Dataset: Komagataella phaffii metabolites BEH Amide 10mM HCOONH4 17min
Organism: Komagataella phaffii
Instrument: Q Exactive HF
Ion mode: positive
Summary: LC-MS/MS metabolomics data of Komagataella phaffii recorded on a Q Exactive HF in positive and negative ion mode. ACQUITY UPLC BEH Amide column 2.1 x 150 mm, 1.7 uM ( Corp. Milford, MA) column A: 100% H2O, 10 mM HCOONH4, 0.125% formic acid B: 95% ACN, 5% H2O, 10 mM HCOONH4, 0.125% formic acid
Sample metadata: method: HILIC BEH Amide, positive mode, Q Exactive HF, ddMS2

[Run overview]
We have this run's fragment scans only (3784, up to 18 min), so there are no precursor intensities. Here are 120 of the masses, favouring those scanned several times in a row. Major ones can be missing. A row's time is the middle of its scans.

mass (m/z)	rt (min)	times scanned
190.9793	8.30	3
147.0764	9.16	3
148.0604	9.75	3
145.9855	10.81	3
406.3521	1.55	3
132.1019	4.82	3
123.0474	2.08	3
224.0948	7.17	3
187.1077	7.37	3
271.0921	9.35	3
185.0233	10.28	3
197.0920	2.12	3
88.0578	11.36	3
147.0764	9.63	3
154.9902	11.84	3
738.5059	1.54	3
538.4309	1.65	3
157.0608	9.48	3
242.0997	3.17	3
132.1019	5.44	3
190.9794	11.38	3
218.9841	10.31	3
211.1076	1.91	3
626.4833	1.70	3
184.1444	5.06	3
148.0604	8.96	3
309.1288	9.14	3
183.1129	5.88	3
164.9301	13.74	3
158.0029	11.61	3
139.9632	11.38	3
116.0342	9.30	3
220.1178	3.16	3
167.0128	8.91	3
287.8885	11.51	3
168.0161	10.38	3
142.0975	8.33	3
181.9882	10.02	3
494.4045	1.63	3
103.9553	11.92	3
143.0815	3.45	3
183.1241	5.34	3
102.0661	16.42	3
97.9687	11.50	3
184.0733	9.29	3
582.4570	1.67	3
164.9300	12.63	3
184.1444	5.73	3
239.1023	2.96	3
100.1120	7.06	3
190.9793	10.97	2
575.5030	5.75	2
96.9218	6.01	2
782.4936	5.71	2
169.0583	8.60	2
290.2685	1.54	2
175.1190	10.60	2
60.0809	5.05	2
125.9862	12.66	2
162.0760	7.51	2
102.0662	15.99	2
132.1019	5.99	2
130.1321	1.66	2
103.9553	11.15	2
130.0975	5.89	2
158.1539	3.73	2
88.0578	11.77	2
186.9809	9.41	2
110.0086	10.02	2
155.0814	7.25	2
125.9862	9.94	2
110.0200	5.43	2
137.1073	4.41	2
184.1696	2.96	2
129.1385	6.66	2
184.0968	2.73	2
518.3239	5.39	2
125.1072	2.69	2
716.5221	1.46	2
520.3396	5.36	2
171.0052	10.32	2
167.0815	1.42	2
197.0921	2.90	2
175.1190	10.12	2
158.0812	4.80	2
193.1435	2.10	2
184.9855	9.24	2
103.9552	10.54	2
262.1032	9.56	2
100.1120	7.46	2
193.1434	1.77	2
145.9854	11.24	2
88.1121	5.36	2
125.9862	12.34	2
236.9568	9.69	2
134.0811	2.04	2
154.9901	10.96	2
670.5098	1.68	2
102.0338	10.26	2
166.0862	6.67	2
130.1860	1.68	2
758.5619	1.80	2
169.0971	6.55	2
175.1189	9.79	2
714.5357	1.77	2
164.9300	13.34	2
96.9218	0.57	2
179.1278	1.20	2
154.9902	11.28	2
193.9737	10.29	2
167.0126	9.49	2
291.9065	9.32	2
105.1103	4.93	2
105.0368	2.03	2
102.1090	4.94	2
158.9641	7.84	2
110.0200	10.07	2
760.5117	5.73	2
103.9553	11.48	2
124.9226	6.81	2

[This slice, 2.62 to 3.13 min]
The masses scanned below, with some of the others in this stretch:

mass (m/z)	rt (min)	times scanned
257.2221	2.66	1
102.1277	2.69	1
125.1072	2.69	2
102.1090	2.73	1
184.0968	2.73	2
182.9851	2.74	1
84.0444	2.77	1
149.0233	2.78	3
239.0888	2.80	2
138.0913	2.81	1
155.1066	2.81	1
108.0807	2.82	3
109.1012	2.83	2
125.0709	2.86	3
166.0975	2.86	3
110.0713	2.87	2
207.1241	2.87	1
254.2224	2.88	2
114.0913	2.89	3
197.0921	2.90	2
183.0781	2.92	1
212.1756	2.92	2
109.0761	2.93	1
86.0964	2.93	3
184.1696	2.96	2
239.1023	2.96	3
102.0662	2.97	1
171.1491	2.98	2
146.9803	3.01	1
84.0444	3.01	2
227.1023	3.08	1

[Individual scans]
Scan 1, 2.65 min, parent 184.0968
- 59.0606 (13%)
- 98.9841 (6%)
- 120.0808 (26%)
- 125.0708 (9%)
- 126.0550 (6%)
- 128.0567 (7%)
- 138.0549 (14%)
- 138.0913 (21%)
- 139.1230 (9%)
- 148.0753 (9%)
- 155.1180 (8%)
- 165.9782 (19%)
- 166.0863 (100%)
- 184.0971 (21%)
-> Likely formula C9H13NO3 ([M+H]+, ion C9H14NO3+). Estimated probability 0.77.
Peaks:
  120.0808 C8H10N+ (CH2O2 + H2O lost)
  126.0550 C6H8NO2+ (C3H6O lost)
  138.0549 C7H8NO2+ (C2H6O lost)
  138.0913 C8H12NO+ (CH2O2 lost)
  148.0753 C9H10NO+ (2 H2O lost)
  166.0863 C9H12NO2+ (H2O lost)
  184.0971 C9H14NO3+ precursor

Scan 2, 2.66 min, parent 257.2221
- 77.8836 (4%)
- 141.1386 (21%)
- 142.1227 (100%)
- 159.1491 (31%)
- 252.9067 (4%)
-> Likely formula C14H28N2O2 ([M+H]+, ion C14H29N2O2+). Estimated probability 0.97.
Ranked candidates for C14H28N2O2 [M+H]+:
  N-[2-(hexanoylamino)ethyl]hexanamide, CCCCCC(=O)NCCNC(=O)CCCCC 0.20
  2-ethyl-N-[2-(2-ethylbutanoylamino)ethyl]butanamide, CCC(CC)C(=O)NCCNC(=O)C(CC)CC 0.06
  not listed 0.74
Peaks:
  141.1386 C8H17N2+
  142.1227 C8H16NO+
  159.1491 C8H19N2O+ (C6H10O lost)

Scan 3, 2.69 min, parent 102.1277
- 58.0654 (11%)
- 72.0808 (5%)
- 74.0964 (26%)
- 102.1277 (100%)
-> Likely formula C6H15N ([M+H]+, ion C6H16N+). Estimated probability 0.92. Class: Organonitrogen compounds.
Ranked candidates for C6H15N [M+H]+:
  Triethylamine, CCN(CC)CC 0.45
  not listed 0.55
Peaks:
  58.0654 C3H8N+ (C3H8 lost)
  72.0808 C4H10N+ (C2H6 lost)
  74.0964 C4H12N+ (C2H4 lost)
  102.1277 C6H16N+ precursor

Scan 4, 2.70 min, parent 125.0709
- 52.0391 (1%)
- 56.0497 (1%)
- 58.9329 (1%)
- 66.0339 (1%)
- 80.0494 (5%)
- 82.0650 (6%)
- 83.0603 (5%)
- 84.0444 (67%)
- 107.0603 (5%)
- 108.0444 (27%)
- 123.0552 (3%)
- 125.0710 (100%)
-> Composition C6H9N2O+; not identified further. Estimated probability 1.00.
Peaks:
  80.0494 C5H6N+ (CH3NO lost)
  82.0650 C5H8N+ (HNCO lost)
  83.0603 C4H7N2+ (C2H2O lost)
  84.0444 C4H6NO+ (C2H3N lost)
  107.0603 C6H7N2+ (H2O lost)
  108.0444 C6H6NO+ (NH3 lost)
  125.0710 C6H9N2O+ precursor

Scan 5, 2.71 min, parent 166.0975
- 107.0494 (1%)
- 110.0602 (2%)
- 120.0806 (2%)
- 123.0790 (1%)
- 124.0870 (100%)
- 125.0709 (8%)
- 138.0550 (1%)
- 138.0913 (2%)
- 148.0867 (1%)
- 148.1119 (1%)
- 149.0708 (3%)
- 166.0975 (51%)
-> Likely formula C8H11N3O ([M+H]+, ion C8H12N3O+). Estimated probability 0.99. Class: Organonitrogen compounds.
Ranked candidates for C8H11N3O [M+H]+:
  N-(4,6-dimethylpyrimidin-2-yl)acetamide, CC(=O)Nc1nc(C)cc(C)n1 0.05
  N-(2,5-dimethylpyrimidin-4-yl)acetamide, CC(=O)Nc1nc(C)ncc1C (in silico) 0.05
  not listed 0.90
Peaks:
  124.0870 C6H10N3+ (C2H2O lost)
  125.0709 C6H9N2O+ (C2H3N lost)
  166.0975 C8H12N3O+ precursor

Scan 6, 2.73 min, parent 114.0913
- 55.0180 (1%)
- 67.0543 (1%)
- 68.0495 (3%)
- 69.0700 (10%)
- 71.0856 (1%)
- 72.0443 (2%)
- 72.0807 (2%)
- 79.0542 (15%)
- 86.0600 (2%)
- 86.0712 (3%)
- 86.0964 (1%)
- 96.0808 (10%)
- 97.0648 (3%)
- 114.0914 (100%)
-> Composition C6H12NO+; not identified further. Estimated probability 1.00.
Peaks:
  55.0180 C3H3O+ (C3H9N lost)
  67.0543 C5H7+ (CH5NO lost)
  68.0495 C4H6N+ (C2H6O lost)
  69.0700 C5H9+ (CH3NO lost)
  71.0856 C5H11+ (HNCO lost)
  72.0443 C3H6NO+ (C3H6 lost)
  72.0807 C4H10N+ (C2H2O lost)
  79.0542 C6H7+ (H2O + NH3 lost)
  86.0600 C4H8NO+ (C2H4 lost)
  86.0964 C5H12N+ (CO lost)
  96.0808 C6H10N+ (H2O lost)
  97.0648 C6H9O+ (NH3 lost)
  114.0914 C6H12NO+ precursor

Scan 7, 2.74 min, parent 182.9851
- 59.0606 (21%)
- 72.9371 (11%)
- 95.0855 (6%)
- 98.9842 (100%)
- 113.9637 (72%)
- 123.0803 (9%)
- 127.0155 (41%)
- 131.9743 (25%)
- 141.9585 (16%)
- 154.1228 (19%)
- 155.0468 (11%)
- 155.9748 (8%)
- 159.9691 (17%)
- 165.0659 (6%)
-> Reads as inorganic or metal-containing ion. Estimated probability 0.80.

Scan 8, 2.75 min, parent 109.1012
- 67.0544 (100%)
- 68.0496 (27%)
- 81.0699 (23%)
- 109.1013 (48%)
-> Composition C8H13+; not identified further. Estimated probability 0.98.
Peaks:
  67.0544 C5H7+ (C3H6 lost)
  81.0699 C6H9+ (C2H4 lost)
  109.1013 C8H13+ precursor

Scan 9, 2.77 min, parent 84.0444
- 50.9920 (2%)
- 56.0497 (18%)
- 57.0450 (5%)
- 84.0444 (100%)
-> Likely formula C4H5NO ([M+H]+, ion C4H6NO+). Estimated probability 0.90.
Ranked candidates for C4H5NO [M+H]+:
  allyl isocyanate, C=CCN=C=O 0.06
  3-methylideneazetidin-2-one, C=C1CNC1=O 0.04
  not listed 0.90
Peaks:
  56.0497 C3H6N+ (CO lost)
  84.0444 C4H6NO+ precursor

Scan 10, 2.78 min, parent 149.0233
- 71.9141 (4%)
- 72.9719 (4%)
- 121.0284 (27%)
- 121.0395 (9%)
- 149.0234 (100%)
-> Composition C8H5O3+; not identified further. Estimated probability 0.99.
Peaks:
  121.0284 C7H5O2+ (CO lost)
  149.0234 C8H5O3+ precursor

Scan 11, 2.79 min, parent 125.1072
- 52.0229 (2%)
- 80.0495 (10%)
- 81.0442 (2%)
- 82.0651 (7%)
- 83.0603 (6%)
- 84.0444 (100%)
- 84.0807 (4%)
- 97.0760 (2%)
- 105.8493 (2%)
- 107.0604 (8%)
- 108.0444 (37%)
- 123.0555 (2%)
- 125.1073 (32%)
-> Tentative composition C7H13N2+.

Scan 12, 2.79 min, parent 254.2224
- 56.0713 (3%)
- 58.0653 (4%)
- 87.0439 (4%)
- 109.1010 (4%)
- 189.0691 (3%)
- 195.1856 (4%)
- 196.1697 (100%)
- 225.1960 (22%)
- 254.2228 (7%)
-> Candidate ion formulas, none certain: C14H28N3O+ 0.80. Under C14H28N3O+: assigned ions: 225.1960 C13H25N2O+, 196.1697 C12H22NO+, 195.1856 C12H23N2+, 109.1010 C8H13+, 58.0653 C3H8N+.

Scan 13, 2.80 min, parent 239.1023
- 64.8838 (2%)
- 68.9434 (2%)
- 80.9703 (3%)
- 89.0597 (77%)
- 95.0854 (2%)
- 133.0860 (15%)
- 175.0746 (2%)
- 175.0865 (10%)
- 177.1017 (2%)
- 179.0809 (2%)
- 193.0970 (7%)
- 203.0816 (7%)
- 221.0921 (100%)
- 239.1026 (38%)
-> Likely formula C11H14N2O4 ([M+H]+, ion C11H15N2O4+). Estimated probability 0.92.
Ranked candidates for C11H14N2O4 [M+H]+:
  O=C(O)CCCc1cnc(CCC(=O)O)cn1 (in silico) 0.15
  3-[5-(2-carboxyethyl)-6-methylpyrazin-2-yl]propanoic acid, Cc1nc(CCC(=O)O)cnc1CCC(=O)O 0.04
  not listed 0.81
Peaks:
  89.0597 C4H9O2+
  175.0865 C10H11N2O+ (CH2O2 + H2O lost)
  193.0970 C10H13N2O2+ (CH2O2 lost)
  203.0816 C11H11N2O2+ (2 H2O lost)
  221.0921 C11H13N2O3+ (H2O lost)
  239.1026 C11H15N2O4+ precursor

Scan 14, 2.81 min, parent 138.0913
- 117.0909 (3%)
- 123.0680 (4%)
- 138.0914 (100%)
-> Tentative composition C8H12NO+. May be an in-source fragment. Estimated probability 0.83.
Peaks:
  123.0680 C7H9NO+•
  138.0914 C8H12NO+ precursor

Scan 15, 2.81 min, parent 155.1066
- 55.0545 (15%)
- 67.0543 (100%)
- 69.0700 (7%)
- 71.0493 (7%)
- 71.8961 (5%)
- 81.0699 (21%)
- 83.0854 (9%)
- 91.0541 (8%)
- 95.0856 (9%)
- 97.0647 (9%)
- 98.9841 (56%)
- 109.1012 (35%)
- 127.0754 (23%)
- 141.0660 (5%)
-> Likely formula C9H14O2 ([M+H]+, ion C9H15O2+). Estimated probability 0.94.
Peaks:
  55.0545 C4H7+
  67.0543 C5H7+ (C4H8O2 lost)
  69.0700 C5H9+ (C4H6O2 lost)
  71.0493 C4H7O+ (C5H8O lost)
  81.0699 C6H9+ (C3H6O2 lost)
  83.0854 C6H11+ (C3H4O2 lost)
  91.0541 C7H7+
  95.0856 C7H11+ (C2H4O2 lost)
  97.0647 C6H9O+ (C3H6O lost)
  109.1012 C8H13+ (CH2O2 lost)
  127.0754 C7H11O2+ (C2H4 lost)

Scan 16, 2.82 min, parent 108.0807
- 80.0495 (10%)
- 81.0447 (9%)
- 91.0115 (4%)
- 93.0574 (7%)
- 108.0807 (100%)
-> Likely formula C7H9N ([M+H]+, ion C7H10N+). Estimated probability 0.72.
Ranked candidates:
  1-ethylpyridin-1-ium, CC[n+]1ccccc1 as [M]+ 0.18
  3-ethylpyridine, CCc1cccnc1 as [M+H]+ 0.11
  not listed 0.71
Peaks:
  80.0495 C5H6N+ (C2H4 lost)
  93.0574 C6H7N+•
  108.0807 C7H10N+ precursor

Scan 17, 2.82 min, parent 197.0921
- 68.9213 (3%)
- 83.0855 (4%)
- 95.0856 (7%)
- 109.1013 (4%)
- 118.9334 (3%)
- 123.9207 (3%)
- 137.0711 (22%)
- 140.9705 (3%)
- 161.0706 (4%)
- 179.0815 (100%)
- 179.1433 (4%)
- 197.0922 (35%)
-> Likely formula C9H12N2O3 ([M+H]+, ion C9H13N2O3+). Estimated probability 0.82.
Peaks:
  95.0856 C7H11+
  137.0711 C7H9N2O+ (C2H4O2 lost)
  161.0706 C9H9N2O+ (2 H2O lost)
  179.0815 C9H11N2O2+ (H2O lost)
  197.0922 C9H13N2O3+ precursor

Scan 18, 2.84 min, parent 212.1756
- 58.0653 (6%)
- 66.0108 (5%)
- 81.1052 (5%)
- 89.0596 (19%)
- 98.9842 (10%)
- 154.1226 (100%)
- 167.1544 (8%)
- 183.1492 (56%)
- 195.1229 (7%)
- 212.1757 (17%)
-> Tentative composition C11H22N3O+. Estimated probability 0.83.
Peaks:
  58.0653 C3H8N+
  154.1226 C9H16NO+ (C2H6N2 lost)
  167.1544 C10H19N2+ (CH3NO lost)
  183.1492 C10H19N2O+ (CH3N lost)
  212.1757 C11H22N3O+ precursor

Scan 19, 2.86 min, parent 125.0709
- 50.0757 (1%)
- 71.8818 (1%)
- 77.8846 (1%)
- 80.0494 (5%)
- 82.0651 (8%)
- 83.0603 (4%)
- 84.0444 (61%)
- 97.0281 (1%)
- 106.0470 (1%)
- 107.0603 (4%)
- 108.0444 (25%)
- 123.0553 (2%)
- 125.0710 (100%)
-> Composition C6H9N2O+; not identified further. Estimated probability 1.00.
Peaks:
  80.0494 C5H6N+ (CH3NO lost)
  82.0651 C5H8N+ (HNCO lost)
  83.0603 C4H7N2+ (C2H2O lost)
  84.0444 C4H6NO+ (C2H3N lost)
  107.0603 C6H7N2+ (H2O lost)
  108.0444 C6H6NO+ (NH3 lost)
  125.0710 C6H9N2O+ precursor

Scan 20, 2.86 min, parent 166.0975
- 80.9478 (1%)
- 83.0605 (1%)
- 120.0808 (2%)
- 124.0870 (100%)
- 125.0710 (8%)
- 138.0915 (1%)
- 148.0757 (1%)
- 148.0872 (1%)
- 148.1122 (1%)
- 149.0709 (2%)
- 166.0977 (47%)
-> Likely formula C8H11N3O ([M+H]+, ion C8H12N3O+). Estimated probability 0.85.
Peaks:
  124.0870 C6H10N3+ (C2H2O lost)
  125.0710 C6H9N2O+ (C2H3N lost)
  166.0977 C8H12N3O+ precursor

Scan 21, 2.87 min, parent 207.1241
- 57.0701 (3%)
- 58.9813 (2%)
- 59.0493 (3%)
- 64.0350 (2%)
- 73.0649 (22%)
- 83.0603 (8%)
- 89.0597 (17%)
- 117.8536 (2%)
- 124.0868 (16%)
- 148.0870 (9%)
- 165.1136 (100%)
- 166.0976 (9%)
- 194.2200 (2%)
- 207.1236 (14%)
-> Composition C10H15N4O+; not identified further. Estimated probability 0.99.
Peaks:
  73.0649 C4H9O+
  83.0603 C4H7N2+
  124.0868 C6H10N3+ (C4H5NO lost)
  148.0870 C8H10N3+ (C2H5NO lost)
  165.1136 C8H13N4+ (C2H2O lost)
  166.0976 C8H12N3O+ (C2H3N lost)
  207.1236 C10H15N4O+ precursor

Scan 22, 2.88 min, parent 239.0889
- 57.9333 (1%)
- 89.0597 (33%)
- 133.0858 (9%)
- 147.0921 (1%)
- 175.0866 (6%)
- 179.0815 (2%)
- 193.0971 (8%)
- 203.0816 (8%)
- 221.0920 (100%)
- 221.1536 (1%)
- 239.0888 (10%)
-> Tentative composition C10H16NaO5+. This scan alone may not settle the call. Much of the strong signal is not assigned to this ion.

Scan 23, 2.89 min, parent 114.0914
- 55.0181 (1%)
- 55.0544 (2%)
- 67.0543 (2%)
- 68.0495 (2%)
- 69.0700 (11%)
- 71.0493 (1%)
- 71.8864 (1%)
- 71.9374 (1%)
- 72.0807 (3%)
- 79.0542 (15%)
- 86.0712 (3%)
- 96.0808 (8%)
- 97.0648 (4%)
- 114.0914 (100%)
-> Composition C6H12NO+; not identified further. Estimated probability 1.00.
Peaks:
  55.0181 C3H3O+ (C3H9N lost)
  55.0544 C4H7+ (C2H5NO lost)
  67.0543 C5H7+ (CH5NO lost)
  68.0495 C4H6N+ (C2H6O lost)
  69.0700 C5H9+ (CH3NO lost)
  71.0493 C4H7O+ (C2H5N lost)
  72.0807 C4H10N+ (C2H2O lost)
  79.0542 C6H7+ (H2O + NH3 lost)
  96.0808 C6H10N+ (H2O lost)
  97.0648 C6H9O+ (NH3 lost)
  114.0914 C6H12NO+ precursor

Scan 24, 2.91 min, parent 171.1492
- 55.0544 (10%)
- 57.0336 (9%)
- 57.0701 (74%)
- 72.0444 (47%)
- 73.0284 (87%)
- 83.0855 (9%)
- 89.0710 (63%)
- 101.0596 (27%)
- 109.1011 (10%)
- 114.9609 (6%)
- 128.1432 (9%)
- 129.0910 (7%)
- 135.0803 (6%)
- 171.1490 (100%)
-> Likely formula C9H18N2O ([M+H]+, ion C9H19N2O+). Estimated probability 0.97.
Ranked candidates for C9H18N2O [M+H]+:
  3-Cyclohexyl-1,1-dimethylurea, CN(C)C(=O)NC1CCCCC1 0.27
  N,N,4,4,6-pentamethyl-5,6-dihydro-1,3-oxazin-2-amine, CC1CC(C)(C)N=C(N(C)C)O1 0.05
  not listed 0.68
Peaks:
  55.0544 C4H7+
  57.0336 C3H5O+
  57.0701 C4H9+
  72.0444 C3H6NO+ (C6H13N lost)
  83.0855 C6H11+ (C3H8N2O lost)
  89.0710 C3H9N2O+ (C6H10 lost)
  109.1011 C8H13+ (CH6N2O lost)
  128.1432 C8H18N+ (HNCO lost)
  171.1490 C9H19N2O+ precursor

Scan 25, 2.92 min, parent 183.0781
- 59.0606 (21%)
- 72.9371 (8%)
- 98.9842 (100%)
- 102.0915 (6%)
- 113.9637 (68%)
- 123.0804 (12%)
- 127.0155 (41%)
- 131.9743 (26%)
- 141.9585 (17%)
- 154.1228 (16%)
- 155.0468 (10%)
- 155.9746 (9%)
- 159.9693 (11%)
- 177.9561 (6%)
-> Composition C6H16O4P+; not identified further. This scan alone may not settle the call. Much of the strong signal is not assigned to this ion.

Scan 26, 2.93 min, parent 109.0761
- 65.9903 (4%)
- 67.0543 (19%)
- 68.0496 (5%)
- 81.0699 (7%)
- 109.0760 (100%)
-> Likely formula C6H8N2 ([M+H]+, ion C6H9N2+). Estimated probability 0.98.
Ranked candidates for C6H8N2 [M+H]+:
  2,6-dimethylpyrazine, Cc1cncc(C)n1 0.19
  2,4-dimethylpyrimidine, Cc1ccnc(C)n1 0.07
  2,5-dimethylpyrazine, Cc1cnc(C)cn1 0.06
  2,3-dimethylpyrazine, Cc1nccnc1C 0.03
  not listed 0.65
Peaks:
  67.0543 C5H7+ (CH2N2 lost)
  68.0496 C4H6N+ (C2H3N lost)
  109.0760 C6H9N2+ precursor

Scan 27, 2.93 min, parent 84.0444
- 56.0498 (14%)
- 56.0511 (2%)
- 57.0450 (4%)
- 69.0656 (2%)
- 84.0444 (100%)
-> Likely formula C4H5NO ([M+H]+, ion C4H6NO+). Estimated probability 0.90.
Peaks:
  56.0498 C3H6N+ (CO lost)
  84.0444 C4H6NO+ precursor

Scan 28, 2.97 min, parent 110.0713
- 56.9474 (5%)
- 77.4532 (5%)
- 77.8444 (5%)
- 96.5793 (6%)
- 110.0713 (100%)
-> Composition C5H8N3+; not identified further. This scan alone may not settle the call.

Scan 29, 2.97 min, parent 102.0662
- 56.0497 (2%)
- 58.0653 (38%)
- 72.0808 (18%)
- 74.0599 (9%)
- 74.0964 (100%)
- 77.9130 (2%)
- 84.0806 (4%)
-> Likely formula C3H7N3O ([M+H]+, ion C3H8N3O+).

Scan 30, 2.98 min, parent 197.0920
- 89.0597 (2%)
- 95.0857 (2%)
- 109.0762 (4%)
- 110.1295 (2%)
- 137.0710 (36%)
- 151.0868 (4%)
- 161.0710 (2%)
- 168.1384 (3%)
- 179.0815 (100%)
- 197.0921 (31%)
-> Likely formula C9H12N2O3 ([M+H]+, ion C9H13N2O3+). Estimated probability 0.82.
Peaks:
  137.0710 C7H9N2O+ (C2H4O2 lost)
  151.0868 C8H11N2O+ (CH2O2 lost)
  179.0815 C9H11N2O2+ (H2O lost)
  197.0921 C9H13N2O3+ precursor

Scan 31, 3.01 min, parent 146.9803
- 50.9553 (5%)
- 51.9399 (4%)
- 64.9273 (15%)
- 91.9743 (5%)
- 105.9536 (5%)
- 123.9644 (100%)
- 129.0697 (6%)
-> Reads as magnesium adduct ion (MgC2H4N2O2Cl+). Estimated probability 0.69.

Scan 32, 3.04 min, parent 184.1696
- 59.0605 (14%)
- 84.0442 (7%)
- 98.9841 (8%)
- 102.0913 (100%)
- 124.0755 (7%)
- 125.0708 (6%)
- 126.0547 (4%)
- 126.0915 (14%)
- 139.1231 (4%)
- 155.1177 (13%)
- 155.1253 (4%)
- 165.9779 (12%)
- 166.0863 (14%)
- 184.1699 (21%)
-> Likely formula C11H21NO ([M+H]+, ion C11H22NO+). Estimated probability 0.85.
Peaks:
  84.0442 C4H6NO+
  102.0913 C5H12NO+ (C6H10 lost)
  126.0915 C7H12NO+ (C4H10 lost)
  184.1699 C11H22NO+ precursor

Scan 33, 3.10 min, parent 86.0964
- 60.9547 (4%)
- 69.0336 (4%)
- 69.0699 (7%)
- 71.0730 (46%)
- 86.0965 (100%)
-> Likely formula C5H11N ([M+H]+, ion C5H12N+). Estimated probability 0.88.
Ranked candidates:
  3-methylbut-1-en-1-amine, CC(C)C=CN as [M+H]+ 0.27
  n,n,n-trimethylethenaminium, C=C[N+](C)(C)C as [M]+ 0.13
  1-(dimethylamino)propan-2-ol, CC(O)CN(C)C as [M+H-H2O]+ 0.06
  not listed 0.54
Peaks:
  69.0699 C5H9+ (NH3 lost)
  86.0965 C5H12N+ precursor

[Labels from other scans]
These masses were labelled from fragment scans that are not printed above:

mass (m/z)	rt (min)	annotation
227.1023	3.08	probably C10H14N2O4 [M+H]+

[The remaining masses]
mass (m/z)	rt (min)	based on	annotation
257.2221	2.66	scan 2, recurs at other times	probably C14H28N2O2 [M+H]+ (perhaps background, or a peak's tail)
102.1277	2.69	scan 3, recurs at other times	probably C6H15N [M+H]+ (perhaps background, or a peak's tail)
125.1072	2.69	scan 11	tentatively C7H13N2+
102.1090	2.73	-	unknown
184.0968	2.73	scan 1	probably C9H13NO3 [M+H]+
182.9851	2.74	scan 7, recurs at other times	probably an inorganic or metal-containing ion (perhaps background, or a peak's tail)
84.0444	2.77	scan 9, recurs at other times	probably C4H5NO [M+H]+ (perhaps background, or a peak's tail)
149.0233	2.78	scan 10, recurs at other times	C8H5O3+ (perhaps background, or a peak's tail)
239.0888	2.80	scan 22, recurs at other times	tentatively C10H16NaO5+ (the spectrum may be mixed) (perhaps background, or a peak's tail)
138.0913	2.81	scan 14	tentatively C8H12NO+
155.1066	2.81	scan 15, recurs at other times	probably C9H14O2 [M+H]+ (perhaps background, or a peak's tail)
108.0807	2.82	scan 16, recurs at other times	probably C7H9N [M+H]+ (perhaps background, or a peak's tail)
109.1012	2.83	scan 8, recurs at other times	C8H13+ (perhaps background, or a peak's tail)
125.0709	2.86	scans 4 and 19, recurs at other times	C6H9N2O+ (perhaps background, or a peak's tail)
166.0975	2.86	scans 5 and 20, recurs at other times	probably C8H11N3O [M+H]+ (perhaps background, or a peak's tail)
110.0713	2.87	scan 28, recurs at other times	probably C5H8N3+ (perhaps background, or a peak's tail)
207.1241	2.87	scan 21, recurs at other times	C10H15N4O+ (perhaps background, or a peak's tail)
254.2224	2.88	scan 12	unknown
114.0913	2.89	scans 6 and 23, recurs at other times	C6H12NO+ (perhaps background, or a peak's tail)
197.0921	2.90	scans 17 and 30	probably C9H12N2O3 [M+H]+
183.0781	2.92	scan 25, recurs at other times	probably C6H16O4P+ (the spectrum may be mixed) (perhaps background, or a peak's tail)
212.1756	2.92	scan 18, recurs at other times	tentatively C11H22N3O+ (perhaps background, or a peak's tail)
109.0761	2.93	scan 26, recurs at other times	probably C6H8N2 [M+H]+ (perhaps background, or a peak's tail)
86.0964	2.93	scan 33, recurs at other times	probably C5H11N [M+H]+ (perhaps background, or a peak's tail)
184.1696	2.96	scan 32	probably C11H21NO [M+H]+
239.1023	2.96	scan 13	probably C11H14N2O4 [M+H]+
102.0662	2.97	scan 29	probably C3H7N3O [M+H]+
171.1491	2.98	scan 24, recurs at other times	probably C9H18N2O [M+H]+ (perhaps background, or a peak's tail)
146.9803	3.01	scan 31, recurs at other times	probably a magnesium adduct ion (perhaps background, or a peak's tail)
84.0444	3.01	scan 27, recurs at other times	probably C4H5NO [M+H]+ (perhaps background, or a peak's tail)